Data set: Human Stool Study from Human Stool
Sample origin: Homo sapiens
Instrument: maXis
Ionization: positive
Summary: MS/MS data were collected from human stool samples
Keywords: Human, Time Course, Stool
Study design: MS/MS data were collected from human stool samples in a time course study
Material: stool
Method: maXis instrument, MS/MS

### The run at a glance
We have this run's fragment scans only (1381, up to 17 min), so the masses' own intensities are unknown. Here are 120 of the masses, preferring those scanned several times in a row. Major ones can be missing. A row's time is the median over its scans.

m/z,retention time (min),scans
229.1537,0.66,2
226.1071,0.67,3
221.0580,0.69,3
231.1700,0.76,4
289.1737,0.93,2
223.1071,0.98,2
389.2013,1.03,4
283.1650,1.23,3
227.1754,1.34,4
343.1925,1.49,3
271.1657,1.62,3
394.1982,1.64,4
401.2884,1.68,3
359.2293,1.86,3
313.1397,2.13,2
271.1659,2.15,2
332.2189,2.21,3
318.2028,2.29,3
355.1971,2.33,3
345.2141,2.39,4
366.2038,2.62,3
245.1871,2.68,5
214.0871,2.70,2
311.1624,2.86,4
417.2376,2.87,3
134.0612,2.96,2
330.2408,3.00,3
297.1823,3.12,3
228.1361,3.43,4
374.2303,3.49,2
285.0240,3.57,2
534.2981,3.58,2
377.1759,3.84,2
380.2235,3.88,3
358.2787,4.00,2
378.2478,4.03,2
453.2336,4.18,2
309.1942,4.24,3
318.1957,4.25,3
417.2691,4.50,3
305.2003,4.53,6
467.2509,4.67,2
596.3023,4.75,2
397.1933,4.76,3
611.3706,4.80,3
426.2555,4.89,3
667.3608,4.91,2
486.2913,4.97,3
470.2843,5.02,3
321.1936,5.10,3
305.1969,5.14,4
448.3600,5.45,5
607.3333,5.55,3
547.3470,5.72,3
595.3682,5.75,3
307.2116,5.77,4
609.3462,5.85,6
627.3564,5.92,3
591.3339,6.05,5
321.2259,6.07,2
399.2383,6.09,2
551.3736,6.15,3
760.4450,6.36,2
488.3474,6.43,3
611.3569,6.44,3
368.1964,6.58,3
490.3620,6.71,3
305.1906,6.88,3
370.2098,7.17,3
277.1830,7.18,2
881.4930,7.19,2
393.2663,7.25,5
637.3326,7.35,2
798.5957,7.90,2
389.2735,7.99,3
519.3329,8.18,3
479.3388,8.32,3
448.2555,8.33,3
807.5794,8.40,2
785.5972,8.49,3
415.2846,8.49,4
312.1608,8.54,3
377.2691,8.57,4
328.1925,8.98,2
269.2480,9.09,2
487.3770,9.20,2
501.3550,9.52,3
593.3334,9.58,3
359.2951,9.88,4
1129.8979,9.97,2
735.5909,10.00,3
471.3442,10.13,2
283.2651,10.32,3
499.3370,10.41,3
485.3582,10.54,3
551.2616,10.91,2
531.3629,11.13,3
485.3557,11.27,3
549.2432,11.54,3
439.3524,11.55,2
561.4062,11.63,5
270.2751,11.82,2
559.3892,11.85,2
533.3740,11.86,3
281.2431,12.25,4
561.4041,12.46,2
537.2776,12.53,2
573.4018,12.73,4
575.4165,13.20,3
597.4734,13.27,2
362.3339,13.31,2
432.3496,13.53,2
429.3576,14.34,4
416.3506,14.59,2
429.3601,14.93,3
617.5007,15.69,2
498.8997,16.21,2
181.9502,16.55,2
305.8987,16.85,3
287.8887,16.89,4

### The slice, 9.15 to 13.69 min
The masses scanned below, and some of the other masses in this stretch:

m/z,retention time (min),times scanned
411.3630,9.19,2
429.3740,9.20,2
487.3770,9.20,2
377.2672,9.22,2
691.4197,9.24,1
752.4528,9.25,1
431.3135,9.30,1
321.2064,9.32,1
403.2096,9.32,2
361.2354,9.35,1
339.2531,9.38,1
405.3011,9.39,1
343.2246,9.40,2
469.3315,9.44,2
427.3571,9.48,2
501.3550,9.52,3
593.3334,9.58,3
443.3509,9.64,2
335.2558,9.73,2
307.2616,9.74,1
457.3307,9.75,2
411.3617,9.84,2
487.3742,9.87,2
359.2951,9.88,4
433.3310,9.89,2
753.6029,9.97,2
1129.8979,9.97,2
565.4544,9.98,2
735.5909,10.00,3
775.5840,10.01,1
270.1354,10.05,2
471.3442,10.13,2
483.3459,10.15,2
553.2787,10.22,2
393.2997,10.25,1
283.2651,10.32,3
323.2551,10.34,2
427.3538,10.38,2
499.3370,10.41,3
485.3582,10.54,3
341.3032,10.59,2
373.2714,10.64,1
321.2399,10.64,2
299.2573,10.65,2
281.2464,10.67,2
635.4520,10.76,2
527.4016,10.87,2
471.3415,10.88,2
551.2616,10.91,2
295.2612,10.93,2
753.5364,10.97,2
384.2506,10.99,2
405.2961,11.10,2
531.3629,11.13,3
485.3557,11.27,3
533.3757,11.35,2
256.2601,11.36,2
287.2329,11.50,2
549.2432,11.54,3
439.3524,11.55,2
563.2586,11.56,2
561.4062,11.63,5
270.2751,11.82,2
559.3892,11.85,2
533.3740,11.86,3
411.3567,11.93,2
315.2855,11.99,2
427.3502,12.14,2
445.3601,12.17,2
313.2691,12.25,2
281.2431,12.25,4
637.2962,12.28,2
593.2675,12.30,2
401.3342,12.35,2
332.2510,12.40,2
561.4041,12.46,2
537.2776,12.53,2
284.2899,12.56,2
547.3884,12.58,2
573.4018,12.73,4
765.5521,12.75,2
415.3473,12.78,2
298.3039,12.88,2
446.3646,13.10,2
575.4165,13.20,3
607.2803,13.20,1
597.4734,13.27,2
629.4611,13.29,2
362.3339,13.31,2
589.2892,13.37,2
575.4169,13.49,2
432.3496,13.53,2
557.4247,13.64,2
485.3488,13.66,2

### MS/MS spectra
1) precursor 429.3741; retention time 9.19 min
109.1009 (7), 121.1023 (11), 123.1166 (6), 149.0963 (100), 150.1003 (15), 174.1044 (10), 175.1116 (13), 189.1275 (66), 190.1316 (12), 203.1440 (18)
The ion is C29H49O2+. Likely class: Prenol lipids.
Peak assignments: 203.1440: C14H19O+; 189.1275: C13H17O+; 175.1116: C12H15O+; 149.0963: C10H13O+; 123.1166: C9H15+; 121.1023: C9H13+; 109.1009: C8H13+
Possible structures for C29H48O2 [M+H]+ (probability): CC(C)=CCCC(C)CCCC(C)CCCC1(C)CCc2c(C)c(O)c(C)c(C)c2O1: 0.09; Cc1cc(C)c2c(c1C)OC(C)(CCCC(C)CCCC(C)CCCC1(C)CO1)CC2 (in silico): 0.06; Cc1cc(C)c2c(c1C)OC(C)(CCCC(C)CCCC(C)CCCC(C)C=O)CC2 (in silico): 0.04; not listed: 0.81

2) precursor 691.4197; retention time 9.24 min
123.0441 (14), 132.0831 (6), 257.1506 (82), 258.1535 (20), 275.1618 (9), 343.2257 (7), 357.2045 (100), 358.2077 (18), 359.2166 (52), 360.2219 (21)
The ion is C40H60NaO8+. Likely class: Prenol lipids.
Peak assignments: 359.2166: C20H32NaO4+; 257.1506: C15H22NaO2+; 123.0441: C7H7O2+

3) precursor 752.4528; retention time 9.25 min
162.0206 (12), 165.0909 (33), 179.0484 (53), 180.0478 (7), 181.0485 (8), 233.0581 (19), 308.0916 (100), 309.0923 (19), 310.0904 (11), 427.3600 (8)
Ion C39H66N3O9S+, likely [M+H]+ of C39H65N3O9S; structure open.
Peak assignments: 180.0478: C9H10NOS+; 165.0909: C10H13O2+

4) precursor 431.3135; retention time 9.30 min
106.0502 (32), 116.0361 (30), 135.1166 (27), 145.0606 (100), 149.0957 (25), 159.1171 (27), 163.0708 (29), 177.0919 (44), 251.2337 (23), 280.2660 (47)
Ion C22H43N2O6+, likely [M+H]+ of C22H42N2O6; structure open. Likely class: Carboxylic acids and derivatives.
Peak assignments: 280.2660: C18H34NO+; 177.0919: C11H13O2+; 163.0708: C5H11N2O4+; 159.1171: C12H15+; 149.0957: C10H13O+; 145.0606: C5H9N2O3+; 135.1166: C10H15+; 116.0361: C4H6NO3+; 106.0502: C3H8NO3+

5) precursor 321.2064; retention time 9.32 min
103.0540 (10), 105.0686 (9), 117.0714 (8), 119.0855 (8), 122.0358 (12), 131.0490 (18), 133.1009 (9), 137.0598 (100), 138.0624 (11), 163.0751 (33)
The ion is C19H29O4+.
Peak assignments: 163.0751: C10H11O2+; 137.0598: C8H9O2+; 133.1009: C10H13+; 131.0490: C9H7O+; 119.0855: C9H11+; 117.0714: C9H9+; 105.0686: C8H9+; 103.0540: C8H7+

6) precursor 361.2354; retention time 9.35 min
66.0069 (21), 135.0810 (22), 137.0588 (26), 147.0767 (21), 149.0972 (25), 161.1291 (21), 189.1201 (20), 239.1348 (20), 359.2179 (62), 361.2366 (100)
Best ion formula, uncertain: C20H34NaO4+. This ion alone may not settle the call. Some main peaks are unassigned, so the spectrum may be mixed.

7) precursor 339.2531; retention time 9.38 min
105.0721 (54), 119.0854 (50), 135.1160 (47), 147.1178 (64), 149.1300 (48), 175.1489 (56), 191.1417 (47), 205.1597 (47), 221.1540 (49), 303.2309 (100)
The ion is C20H35O4+.
Peak assignments: 303.2309: C20H31O2+; 221.1540: C14H21O2+; 205.1597: C14H21O+; 191.1417: C13H19O+; 175.1489: C13H19+; 147.1178: C11H15+; 135.1160: C10H15+; 119.0854: C9H11+; 105.0721: C8H9+

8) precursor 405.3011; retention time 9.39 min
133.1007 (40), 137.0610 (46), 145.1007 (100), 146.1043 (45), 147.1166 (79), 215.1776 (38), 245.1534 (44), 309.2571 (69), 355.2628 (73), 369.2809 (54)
Tentatively methyl (3alpha)-3-hydroxy-12-oxocholan-24-oate, COC(=O)CCC(C)C1CCC2C3CCC4CC(O)CCC4(C)C3CC(=O)C12C (C25H40O4, [M+H]+). Likely class: Steroids and steroid derivatives.
Peak assignments: 369.2809: C25H37O2+; 355.2628: C24H35O2+; 309.2571: C23H33+; 245.1534: C16H21O2+; 215.1776: C16H23+; 147.1166: C11H15+; 145.1007: C11H13+; 137.0610: C8H9O2+; 133.1007: C10H13+
Possible structures for C25H40O4 [M+H]+ (probability): methyl (3alpha)-3-hydroxy-12-oxocholan-24-oate, COC(=O)CCC(C)C1CCC2C3CCC4CC(O)CCC4(C)C3CC(=O)C12C: 0.50; COC1CCC2(C)C(CCC3C2CC(=O)C2(C)C(C(C)CCC(=O)O)CCC32)C1: 0.09; COC(=O)CCC(C)C1CCC2C3CCC4CCCCC4(C)C3C(O)C(=O)C12C: 0.08; COC(=O)CCC(C)C1CCC2C3C(=O)CC4CC(O)CCC4(C)C3CCC12C: 0.04; not listed: 0.29

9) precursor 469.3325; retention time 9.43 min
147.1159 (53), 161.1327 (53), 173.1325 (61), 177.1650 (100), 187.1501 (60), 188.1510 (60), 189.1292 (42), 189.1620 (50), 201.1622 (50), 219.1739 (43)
The ion is C30H45O4+. Likely class: Prenol lipids.
Peak assignments: 219.1739: C15H23O+; 201.1622: C15H21+; 189.1620: C14H21+; 189.1292: C13H17O+; 187.1501: C14H19+; 177.1650: C13H21+; 173.1325: C13H17+; 161.1327: C12H17+; 147.1159: C11H15+

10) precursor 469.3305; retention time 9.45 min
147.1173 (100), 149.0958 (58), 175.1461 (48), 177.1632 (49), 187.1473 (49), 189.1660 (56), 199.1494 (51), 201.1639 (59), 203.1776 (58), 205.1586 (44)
Best ion formula, uncertain: C30H45O4+.
Peak assignments: 205.1586: C14H21O+; 203.1776: C15H23+; 201.1639: C15H21+; 199.1494: C15H19+; 189.1660: C14H21+; 187.1473: C14H19+; 177.1632: C13H21+; 149.0958: C10H13O+; 147.1173: C11H15+

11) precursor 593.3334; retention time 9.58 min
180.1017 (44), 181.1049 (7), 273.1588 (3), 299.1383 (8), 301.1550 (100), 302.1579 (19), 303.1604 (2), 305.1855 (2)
The ion is C33H45N4O6+. Likely class: Tetrapyrroles and derivatives.
Peak assignments: 180.1017: C10H14NO2+

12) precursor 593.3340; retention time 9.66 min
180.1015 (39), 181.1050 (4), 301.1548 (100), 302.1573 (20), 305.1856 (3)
The ion is C33H45N4O6+.
Peak assignments: 180.1015: C10H14NO2+

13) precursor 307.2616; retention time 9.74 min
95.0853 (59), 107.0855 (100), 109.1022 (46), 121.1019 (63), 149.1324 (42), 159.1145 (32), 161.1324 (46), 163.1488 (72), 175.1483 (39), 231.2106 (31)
The ion is C20H35O2+.
Peak assignments: 231.2106: C17H27+; 175.1483: C13H19+; 163.1488: C12H19+; 161.1324: C12H17+; 149.1324: C11H17+; 121.1019: C9H13+; 109.1022: C8H13+; 107.0855: C8H11+; 95.0853: C7H11+

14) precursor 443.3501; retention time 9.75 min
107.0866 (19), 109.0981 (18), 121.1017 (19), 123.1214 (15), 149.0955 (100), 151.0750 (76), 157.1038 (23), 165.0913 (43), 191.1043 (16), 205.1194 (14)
Best ion formula, uncertain: C29H47O3+. This scan alone may not settle the call.
Peak assignments: 165.0913: C10H13O2+; 151.0750: C9H11O2+; 149.0955: C10H13O+; 121.1017: C9H13+; 107.0866: C8H11+

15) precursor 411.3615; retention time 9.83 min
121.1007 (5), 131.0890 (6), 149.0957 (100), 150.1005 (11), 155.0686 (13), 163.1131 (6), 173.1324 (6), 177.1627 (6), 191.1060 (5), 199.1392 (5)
Best ion formula, uncertain: C29H47O+.
Peak assignments: 177.1627: C13H21+; 173.1324: C13H17+; 163.1131: C11H15O+; 149.0957: C10H13O+; 121.1007: C9H13+
Possible structures for C29H46O [M+H]+ (probability): Stigmasta-4,6-dien-3-one, CCC(CCC(C)C1CCC2C3C=CC4=CC(=O)CCC4(C)C3CCC12C)C(C)C: 0.14; not listed: 0.86

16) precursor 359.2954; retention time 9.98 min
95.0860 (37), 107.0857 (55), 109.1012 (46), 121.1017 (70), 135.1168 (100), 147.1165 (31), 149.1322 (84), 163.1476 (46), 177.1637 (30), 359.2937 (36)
The ion is C24H39O2+. Likely class: Steroids and steroid derivatives. May be an in-source fragment.
Peak assignments: 359.2937: precursor; 177.1637: C13H21+; 163.1476: C12H19+; 149.1322: C11H17+; 147.1165: C11H15+; 135.1168: C10H15+; 121.1017: C9H13+; 109.1012: C8H13+; 107.0857: C8H11+; 95.0860: C7H11+

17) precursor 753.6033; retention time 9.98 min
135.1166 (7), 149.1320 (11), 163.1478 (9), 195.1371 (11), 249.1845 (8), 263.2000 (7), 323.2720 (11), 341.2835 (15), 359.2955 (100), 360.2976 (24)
The ion is C48H81O6+. Likely class: Steroids and steroid derivatives.
Peak assignments: 359.2955: C24H39O2+; 341.2835: C24H37O+; 323.2720: C24H35+; 263.2000: C17H27O2+; 249.1845: C16H25O2+; 195.1371: C12H19O2+; 163.1478: C12H19+; 149.1320: C11H17+; 135.1166: C10H15+

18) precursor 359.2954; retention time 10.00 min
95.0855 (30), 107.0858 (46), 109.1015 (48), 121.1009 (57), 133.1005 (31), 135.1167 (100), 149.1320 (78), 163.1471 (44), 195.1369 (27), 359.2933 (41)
The ion is C24H39O2+. Likely class: Steroids and steroid derivatives. May be an in-source fragment.
Peak assignments: 359.2933: precursor; 195.1369: C12H19O2+; 163.1471: C12H19+; 149.1320: C11H17+; 135.1167: C10H15+; 133.1005: C10H13+; 121.1009: C9H13+; 109.1015: C8H13+; 107.0858: C8H11+; 95.0855: C7H11+

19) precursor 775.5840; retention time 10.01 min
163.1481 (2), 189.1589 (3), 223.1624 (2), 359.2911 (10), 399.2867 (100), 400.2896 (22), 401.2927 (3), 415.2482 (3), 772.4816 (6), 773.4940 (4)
The ion is C48H80NaO6+. Likely class: Steroids and steroid derivatives.

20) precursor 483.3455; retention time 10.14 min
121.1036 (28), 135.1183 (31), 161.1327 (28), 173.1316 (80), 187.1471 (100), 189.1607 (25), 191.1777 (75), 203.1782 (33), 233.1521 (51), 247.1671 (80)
The ion is C31H47O4+. Likely class: Prenol lipids.
Peak assignments: 247.1671: C16H23O2+; 233.1521: C15H21O2+; 203.1782: C15H23+; 191.1777: C14H23+; 187.1471: C14H19+; 173.1316: C13H17+; 161.1327: C12H17+; 135.1183: C10H15+

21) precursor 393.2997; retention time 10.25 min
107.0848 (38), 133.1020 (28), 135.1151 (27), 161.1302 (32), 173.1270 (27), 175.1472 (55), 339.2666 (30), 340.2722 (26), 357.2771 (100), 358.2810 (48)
The ion is C24H41O4+.

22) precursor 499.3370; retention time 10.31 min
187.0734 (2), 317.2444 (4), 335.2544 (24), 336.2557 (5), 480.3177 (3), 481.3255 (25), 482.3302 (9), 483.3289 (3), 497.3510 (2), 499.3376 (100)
Ion C29H48NaO5+, likely [M+Na]+ of C29H48O5; structure open. Likely class: Prenol lipids.
Peak assignments: 499.3376: precursor; 481.3255: C29H46NaO4+; 335.2544: C19H36NaO3+; 317.2444: C19H34NaO2+; 187.0734: C10H12NaO2+
Possible structures for C29H48O5 [M+Na]+ (probability): CC1=C(C)C(=O)C(CCC(C)(O)CCCC(C)CCCC(C)CCCC(C)C(=O)O)=C(C)C1=O: 0.20; Cc1c(C)c2c(c(C)c1O)CCC(C)(CCCC(C)CCCC(C)(O)CCCC(C)C(=O)O)O2 (in silico): 0.14; not listed: 0.66

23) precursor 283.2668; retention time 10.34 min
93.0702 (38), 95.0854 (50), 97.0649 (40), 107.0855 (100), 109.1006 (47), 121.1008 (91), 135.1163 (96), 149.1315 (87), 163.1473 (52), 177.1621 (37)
The ion is C18H35O2+. This ion alone may not settle the call.
Peak assignments: 149.1315: C11H17+; 135.1163: C10H15+; 121.1008: C9H13+; 109.1006: C8H13+; 107.0855: C8H11+; 97.0649: C6H9O+; 95.0854: C7H11+; 93.0702: C7H9+

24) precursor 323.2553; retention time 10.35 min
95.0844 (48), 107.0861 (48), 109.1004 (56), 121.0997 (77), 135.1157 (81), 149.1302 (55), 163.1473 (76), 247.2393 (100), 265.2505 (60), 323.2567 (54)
Best ion formula, uncertain: C18H36NaO3+.
Peak assignments: 323.2567: precursor; 107.0861: C8H11+
Possible structures for C18H36O3 [M+Na]+ (probability): 18-hydroxyoctadecanoic acid, O=C(O)CCCCCCCCCCCCCCCCCO: 0.24; 10(S)-Hydroxyoctadecanoic acid, CCCCCCCCC(O)CCCCCCCCC(=O)O: 0.11; 9-hydroxy-octadecanoate, CCCCCCCCCC(O)CCCCCCCC(=O)O: 0.04; 11-Hydroxystearic acid, CCCCCCCC(O)CCCCCCCCCC(=O)O: 0.04; not listed: 0.57

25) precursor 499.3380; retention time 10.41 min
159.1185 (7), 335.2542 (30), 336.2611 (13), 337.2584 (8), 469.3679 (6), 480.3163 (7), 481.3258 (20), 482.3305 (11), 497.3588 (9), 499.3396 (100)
Ion C29H48NaO5+, likely [M+Na]+ of C29H48O5; structure open. Likely class: Prenol lipids. This scan alone may not settle the call.
Peak assignments: 499.3396: precursor; 481.3258: C29H46NaO4+; 335.2542: C19H36NaO3+; 159.1185: C12H15+
Possible structures for C29H48O5 [M+Na]+ (probability): CC1=C(C)C(=O)C(CCC(C)(O)CCCC(C)CCCC(C)CCCC(C)C(=O)O)=C(C)C1=O: 0.17; Cc1c(C)c2c(c(C)c1O)CCC(C)(CCCC(C)CCCC(C)(O)CCCC(C)C(=O)O)O2 (in silico): 0.12; not listed: 0.71

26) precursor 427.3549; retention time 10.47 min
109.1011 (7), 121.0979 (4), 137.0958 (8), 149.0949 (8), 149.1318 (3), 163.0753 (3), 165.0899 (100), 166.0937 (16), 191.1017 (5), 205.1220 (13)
Ion C29H47O2+, likely [M+H]+ of C29H46O2; structure open. Likely class: Prenol lipids.
Peak assignments: 205.1220: C13H17O2+; 165.0899: C10H13O2+; 149.0949: C10H13O+; 137.0958: C9H13O+; 109.1011: C8H13+

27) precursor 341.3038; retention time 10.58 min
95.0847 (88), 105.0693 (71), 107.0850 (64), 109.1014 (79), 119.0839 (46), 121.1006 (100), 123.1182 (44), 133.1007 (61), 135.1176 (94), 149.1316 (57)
Best ion formula, uncertain: C21H41O3+. This scan alone may not settle the call.
Peak assignments: 149.1316: C11H17+; 135.1176: C10H15+; 133.1007: C10H13+; 123.1182: C9H15+; 121.1006: C9H13+; 119.0839: C9H11+; 109.1014: C8H13+; 107.0850: C8H11+; 105.0693: C8H9+; 95.0847: C7H11+

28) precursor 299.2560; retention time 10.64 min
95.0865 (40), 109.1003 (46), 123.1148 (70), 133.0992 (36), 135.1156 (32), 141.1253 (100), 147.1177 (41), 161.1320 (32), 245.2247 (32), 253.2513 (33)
Best ion formula, uncertain: C18H35O3+.
Peak assignments: 253.2513: C17H33O+; 245.2247: C18H29+; 161.1320: C12H17+; 147.1177: C11H15+; 135.1156: C10H15+; 109.1003: C8H13+; 95.0865: C7H11+

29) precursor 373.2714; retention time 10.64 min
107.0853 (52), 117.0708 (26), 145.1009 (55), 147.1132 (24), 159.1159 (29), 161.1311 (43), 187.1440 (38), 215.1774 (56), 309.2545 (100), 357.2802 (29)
Best ion formula, uncertain: C24H37O3+. Some main peaks are unassigned, so the spectrum may be mixed.

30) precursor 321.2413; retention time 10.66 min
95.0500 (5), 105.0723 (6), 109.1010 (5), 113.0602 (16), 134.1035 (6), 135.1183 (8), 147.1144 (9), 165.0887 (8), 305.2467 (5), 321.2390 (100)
Tentatively 10-Oxooctadecanoic acid, CCCCCCCCC(=O)CCCCCCCCC(=O)O (C18H34O3, [M+Na]+). This ion alone may not settle the call.
Peak assignments: 321.2390: precursor; 165.0887: C8H14NaO2+; 135.1183: C10H15+; 113.0602: C6H9O2+; 109.1010: C8H13+; 95.0500: C6H7O+

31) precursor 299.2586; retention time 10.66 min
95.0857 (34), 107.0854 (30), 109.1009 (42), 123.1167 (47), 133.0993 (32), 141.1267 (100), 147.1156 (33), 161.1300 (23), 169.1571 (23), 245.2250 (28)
Elutes with scan 30, and the two masses fit one molecule, C18H34O3, as [M+Na]+ there and [M+H]+ here. Tentatively 10-Oxooctadecanoic acid, CCCCCCCCC(=O)CCCCCCCCC(=O)O (C18H34O3, [M+H]+). This scan alone may not settle the call.
Peak assignments: 245.2250: C18H29+; 147.1156: C11H15+; 141.1267: C9H17O+; 123.1167: C9H15+; 109.1009: C8H13+; 107.0854: C8H11+; 95.0857: C7H11+
Possible structures for C18H34O3 [M+H]+ (probability): 10-Oxooctadecanoic acid, CCCCCCCCC(=O)CCCCCCCCC(=O)O: 0.57; FA 18:1+1O, CCCCCCCCC1OC1CCCCCCCC(=O)O: 0.03; not listed: 0.40

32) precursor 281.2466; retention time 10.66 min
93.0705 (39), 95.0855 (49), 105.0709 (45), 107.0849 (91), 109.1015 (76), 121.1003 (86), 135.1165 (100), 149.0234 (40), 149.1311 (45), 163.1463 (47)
Best ion formula, uncertain: C18H33O2+. This scan alone may not settle the call.
Peak assignments: 149.1311: C11H17+; 135.1165: C10H15+; 121.1003: C9H13+; 109.1015: C8H13+; 107.0849: C8H11+; 105.0709: C8H9+; 95.0855: C7H11+; 93.0705: C7H9+

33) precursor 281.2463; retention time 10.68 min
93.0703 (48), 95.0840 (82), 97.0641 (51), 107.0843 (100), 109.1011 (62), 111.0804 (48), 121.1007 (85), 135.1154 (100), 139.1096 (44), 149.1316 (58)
Best ion formula, uncertain: C18H33O2+.
Peak assignments: 149.1316: C11H17+; 135.1154: C10H15+; 121.1007: C9H13+; 111.0804: C7H11O+; 109.1011: C8H13+; 107.0843: C8H11+; 97.0641: C6H9O+; 95.0840: C7H11+; 93.0703: C7H9+

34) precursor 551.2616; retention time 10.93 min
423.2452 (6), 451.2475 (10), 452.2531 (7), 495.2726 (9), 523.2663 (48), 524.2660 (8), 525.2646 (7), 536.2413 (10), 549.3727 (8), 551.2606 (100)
Best ion formula, uncertain: C30H40NaO8+.
Peak assignments: 551.2606: precursor; 523.2663: C29H40NaO7+

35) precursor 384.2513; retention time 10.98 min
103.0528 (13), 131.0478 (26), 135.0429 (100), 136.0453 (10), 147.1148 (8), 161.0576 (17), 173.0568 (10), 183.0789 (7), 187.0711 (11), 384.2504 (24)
The ion is C24H34NO3+.
Peak assignments: 384.2504: precursor; 183.0789: C13H11O+; 135.0429: C8H7O2+; 131.0478: C9H7O+; 103.0528: C8H7+

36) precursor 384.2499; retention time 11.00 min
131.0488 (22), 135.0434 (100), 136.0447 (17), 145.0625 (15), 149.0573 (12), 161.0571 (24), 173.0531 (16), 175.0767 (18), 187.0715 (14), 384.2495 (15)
Best ion formula, uncertain: C24H34NO3+.
Peak assignments: 175.0767: C11H11O2+; 135.0434: C8H7O2+; 131.0488: C9H7O+

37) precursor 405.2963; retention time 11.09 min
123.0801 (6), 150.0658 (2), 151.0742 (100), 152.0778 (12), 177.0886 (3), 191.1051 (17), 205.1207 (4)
[M+H]+ of C25H40O4; probably 11'-Carboxy-gamma-chromanol, Cc1c(O)cc2c(c1C)OC(C)(CCCC(C)CCCC(C)CCC(=O)O)CC2 or a near isomer. Likely class: Prenol lipids.
Peak assignments: 191.1051: C12H15O2+; 151.0742: C9H11O2+; 123.0801: C8H11O+

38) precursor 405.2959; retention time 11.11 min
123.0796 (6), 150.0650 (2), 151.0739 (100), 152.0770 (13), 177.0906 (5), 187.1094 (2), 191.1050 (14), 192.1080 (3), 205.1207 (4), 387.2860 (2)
[M+H]+ of C25H40O4; probably 11'-Carboxy-gamma-chromanol, Cc1c(O)cc2c(c1C)OC(C)(CCCC(C)CCCC(C)CCC(=O)O)CC2 or a near isomer.
Peak assignments: 191.1050: C12H15O2+; 177.0906: C11H13O2+; 151.0739: C9H11O2+; 123.0796: C8H11O+

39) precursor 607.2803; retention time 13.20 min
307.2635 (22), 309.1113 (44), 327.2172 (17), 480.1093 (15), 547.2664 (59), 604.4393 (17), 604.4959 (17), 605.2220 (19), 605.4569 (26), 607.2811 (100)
Best ion formula, uncertain: C29H44NaO12+. This scan alone may not settle the call.

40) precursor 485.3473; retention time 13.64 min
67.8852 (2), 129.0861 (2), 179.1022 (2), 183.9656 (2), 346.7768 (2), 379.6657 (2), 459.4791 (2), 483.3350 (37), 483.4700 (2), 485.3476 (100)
Best ion formula, uncertain: C27H49O7+.

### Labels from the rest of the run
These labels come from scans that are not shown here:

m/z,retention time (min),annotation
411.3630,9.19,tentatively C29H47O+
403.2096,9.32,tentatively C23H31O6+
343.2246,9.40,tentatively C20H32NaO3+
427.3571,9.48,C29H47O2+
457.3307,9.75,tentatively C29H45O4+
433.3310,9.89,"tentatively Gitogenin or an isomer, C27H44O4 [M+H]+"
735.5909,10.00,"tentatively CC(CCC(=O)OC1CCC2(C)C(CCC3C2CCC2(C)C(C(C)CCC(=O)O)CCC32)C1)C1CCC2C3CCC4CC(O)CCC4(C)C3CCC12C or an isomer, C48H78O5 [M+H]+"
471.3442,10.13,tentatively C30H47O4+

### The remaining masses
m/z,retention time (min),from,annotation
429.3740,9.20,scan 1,C29H49O2+
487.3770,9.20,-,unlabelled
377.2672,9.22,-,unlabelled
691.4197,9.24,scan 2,C40H60NaO8+
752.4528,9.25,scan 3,probably C39H65N3O9S [M+H]+
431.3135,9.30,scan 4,probably C22H42N2O6 [M+H]+
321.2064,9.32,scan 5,C19H29O4+
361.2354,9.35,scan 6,tentatively C20H34NaO4+ (the spectrum may be mixed)
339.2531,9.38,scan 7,C20H35O4+
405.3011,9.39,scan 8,"tentatively methyl (3alpha)-3-hydroxy-12-oxocholan-24-oate, C25H40O4 [M+H]+"
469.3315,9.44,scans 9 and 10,C30H45O4+
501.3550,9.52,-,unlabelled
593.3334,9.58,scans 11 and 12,C33H45N4O6+
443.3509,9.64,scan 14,tentatively C29H47O3+
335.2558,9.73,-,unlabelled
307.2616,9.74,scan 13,C20H35O2+
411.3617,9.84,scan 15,tentatively C29H47O+
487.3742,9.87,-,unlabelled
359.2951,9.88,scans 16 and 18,C24H39O2+
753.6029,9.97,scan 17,C48H81O6+
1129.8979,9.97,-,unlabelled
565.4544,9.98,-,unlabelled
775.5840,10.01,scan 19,C48H80NaO6+
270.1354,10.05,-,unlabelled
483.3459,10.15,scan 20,C31H47O4+
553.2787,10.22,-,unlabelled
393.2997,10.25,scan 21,probably C24H41O4+
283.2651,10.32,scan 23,probably C18H35O2+
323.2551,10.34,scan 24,tentatively C18H36NaO3+
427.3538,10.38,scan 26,probably C29H46O2 [M+H]+
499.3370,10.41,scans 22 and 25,probably C29H48O5 [M+Na]+
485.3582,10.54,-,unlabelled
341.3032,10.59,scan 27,tentatively C21H41O3+
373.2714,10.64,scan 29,tentatively C24H37O3+ (the spectrum may be mixed)
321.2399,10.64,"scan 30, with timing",probably [M+Na]+ of the molecule that gives 299.2573 (tentatively 10-Oxooctadecanoic acid)
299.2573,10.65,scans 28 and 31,"tentatively 10-Oxooctadecanoic acid, C18H34O3 [M+H]+"
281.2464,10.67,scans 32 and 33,tentatively C18H33O2+
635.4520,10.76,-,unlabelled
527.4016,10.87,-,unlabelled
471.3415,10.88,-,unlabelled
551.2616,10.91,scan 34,tentatively C30H40NaO8+
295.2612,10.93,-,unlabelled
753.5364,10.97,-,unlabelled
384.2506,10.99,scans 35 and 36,C24H34NO3+
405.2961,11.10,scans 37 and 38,"likely 11'-Carboxy-gamma-chromanol or an isomer, C25H40O4 [M+H]+"
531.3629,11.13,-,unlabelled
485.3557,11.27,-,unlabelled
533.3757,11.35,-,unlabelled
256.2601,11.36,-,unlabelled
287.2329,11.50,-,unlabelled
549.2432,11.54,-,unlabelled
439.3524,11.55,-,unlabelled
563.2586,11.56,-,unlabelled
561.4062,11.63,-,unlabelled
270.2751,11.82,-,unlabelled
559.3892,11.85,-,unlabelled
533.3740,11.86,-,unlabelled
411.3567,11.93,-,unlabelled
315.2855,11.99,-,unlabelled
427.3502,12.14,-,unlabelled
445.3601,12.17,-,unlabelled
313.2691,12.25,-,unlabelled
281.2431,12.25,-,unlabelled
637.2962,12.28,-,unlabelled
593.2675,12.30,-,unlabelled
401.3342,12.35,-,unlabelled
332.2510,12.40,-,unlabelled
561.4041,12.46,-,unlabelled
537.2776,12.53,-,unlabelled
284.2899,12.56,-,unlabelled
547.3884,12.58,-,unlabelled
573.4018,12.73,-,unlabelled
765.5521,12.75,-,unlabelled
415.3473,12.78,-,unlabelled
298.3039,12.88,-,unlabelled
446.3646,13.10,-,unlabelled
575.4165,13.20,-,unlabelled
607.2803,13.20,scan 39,tentatively C29H44NaO12+
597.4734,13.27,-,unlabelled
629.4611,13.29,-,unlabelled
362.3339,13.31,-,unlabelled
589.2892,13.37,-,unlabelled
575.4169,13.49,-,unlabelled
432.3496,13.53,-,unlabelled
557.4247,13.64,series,"probably an ethoxylated polymer, in a series with steps of C2H4O"
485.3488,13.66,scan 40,tentatively C27H49O7+

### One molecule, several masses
- At 10.65 min, 2 masses probably come from one molecule, tentatively 10-Oxooctadecanoic acid (C18H34O3): 299.2573 [M+H]+ and 321.2399 [M+Na]+.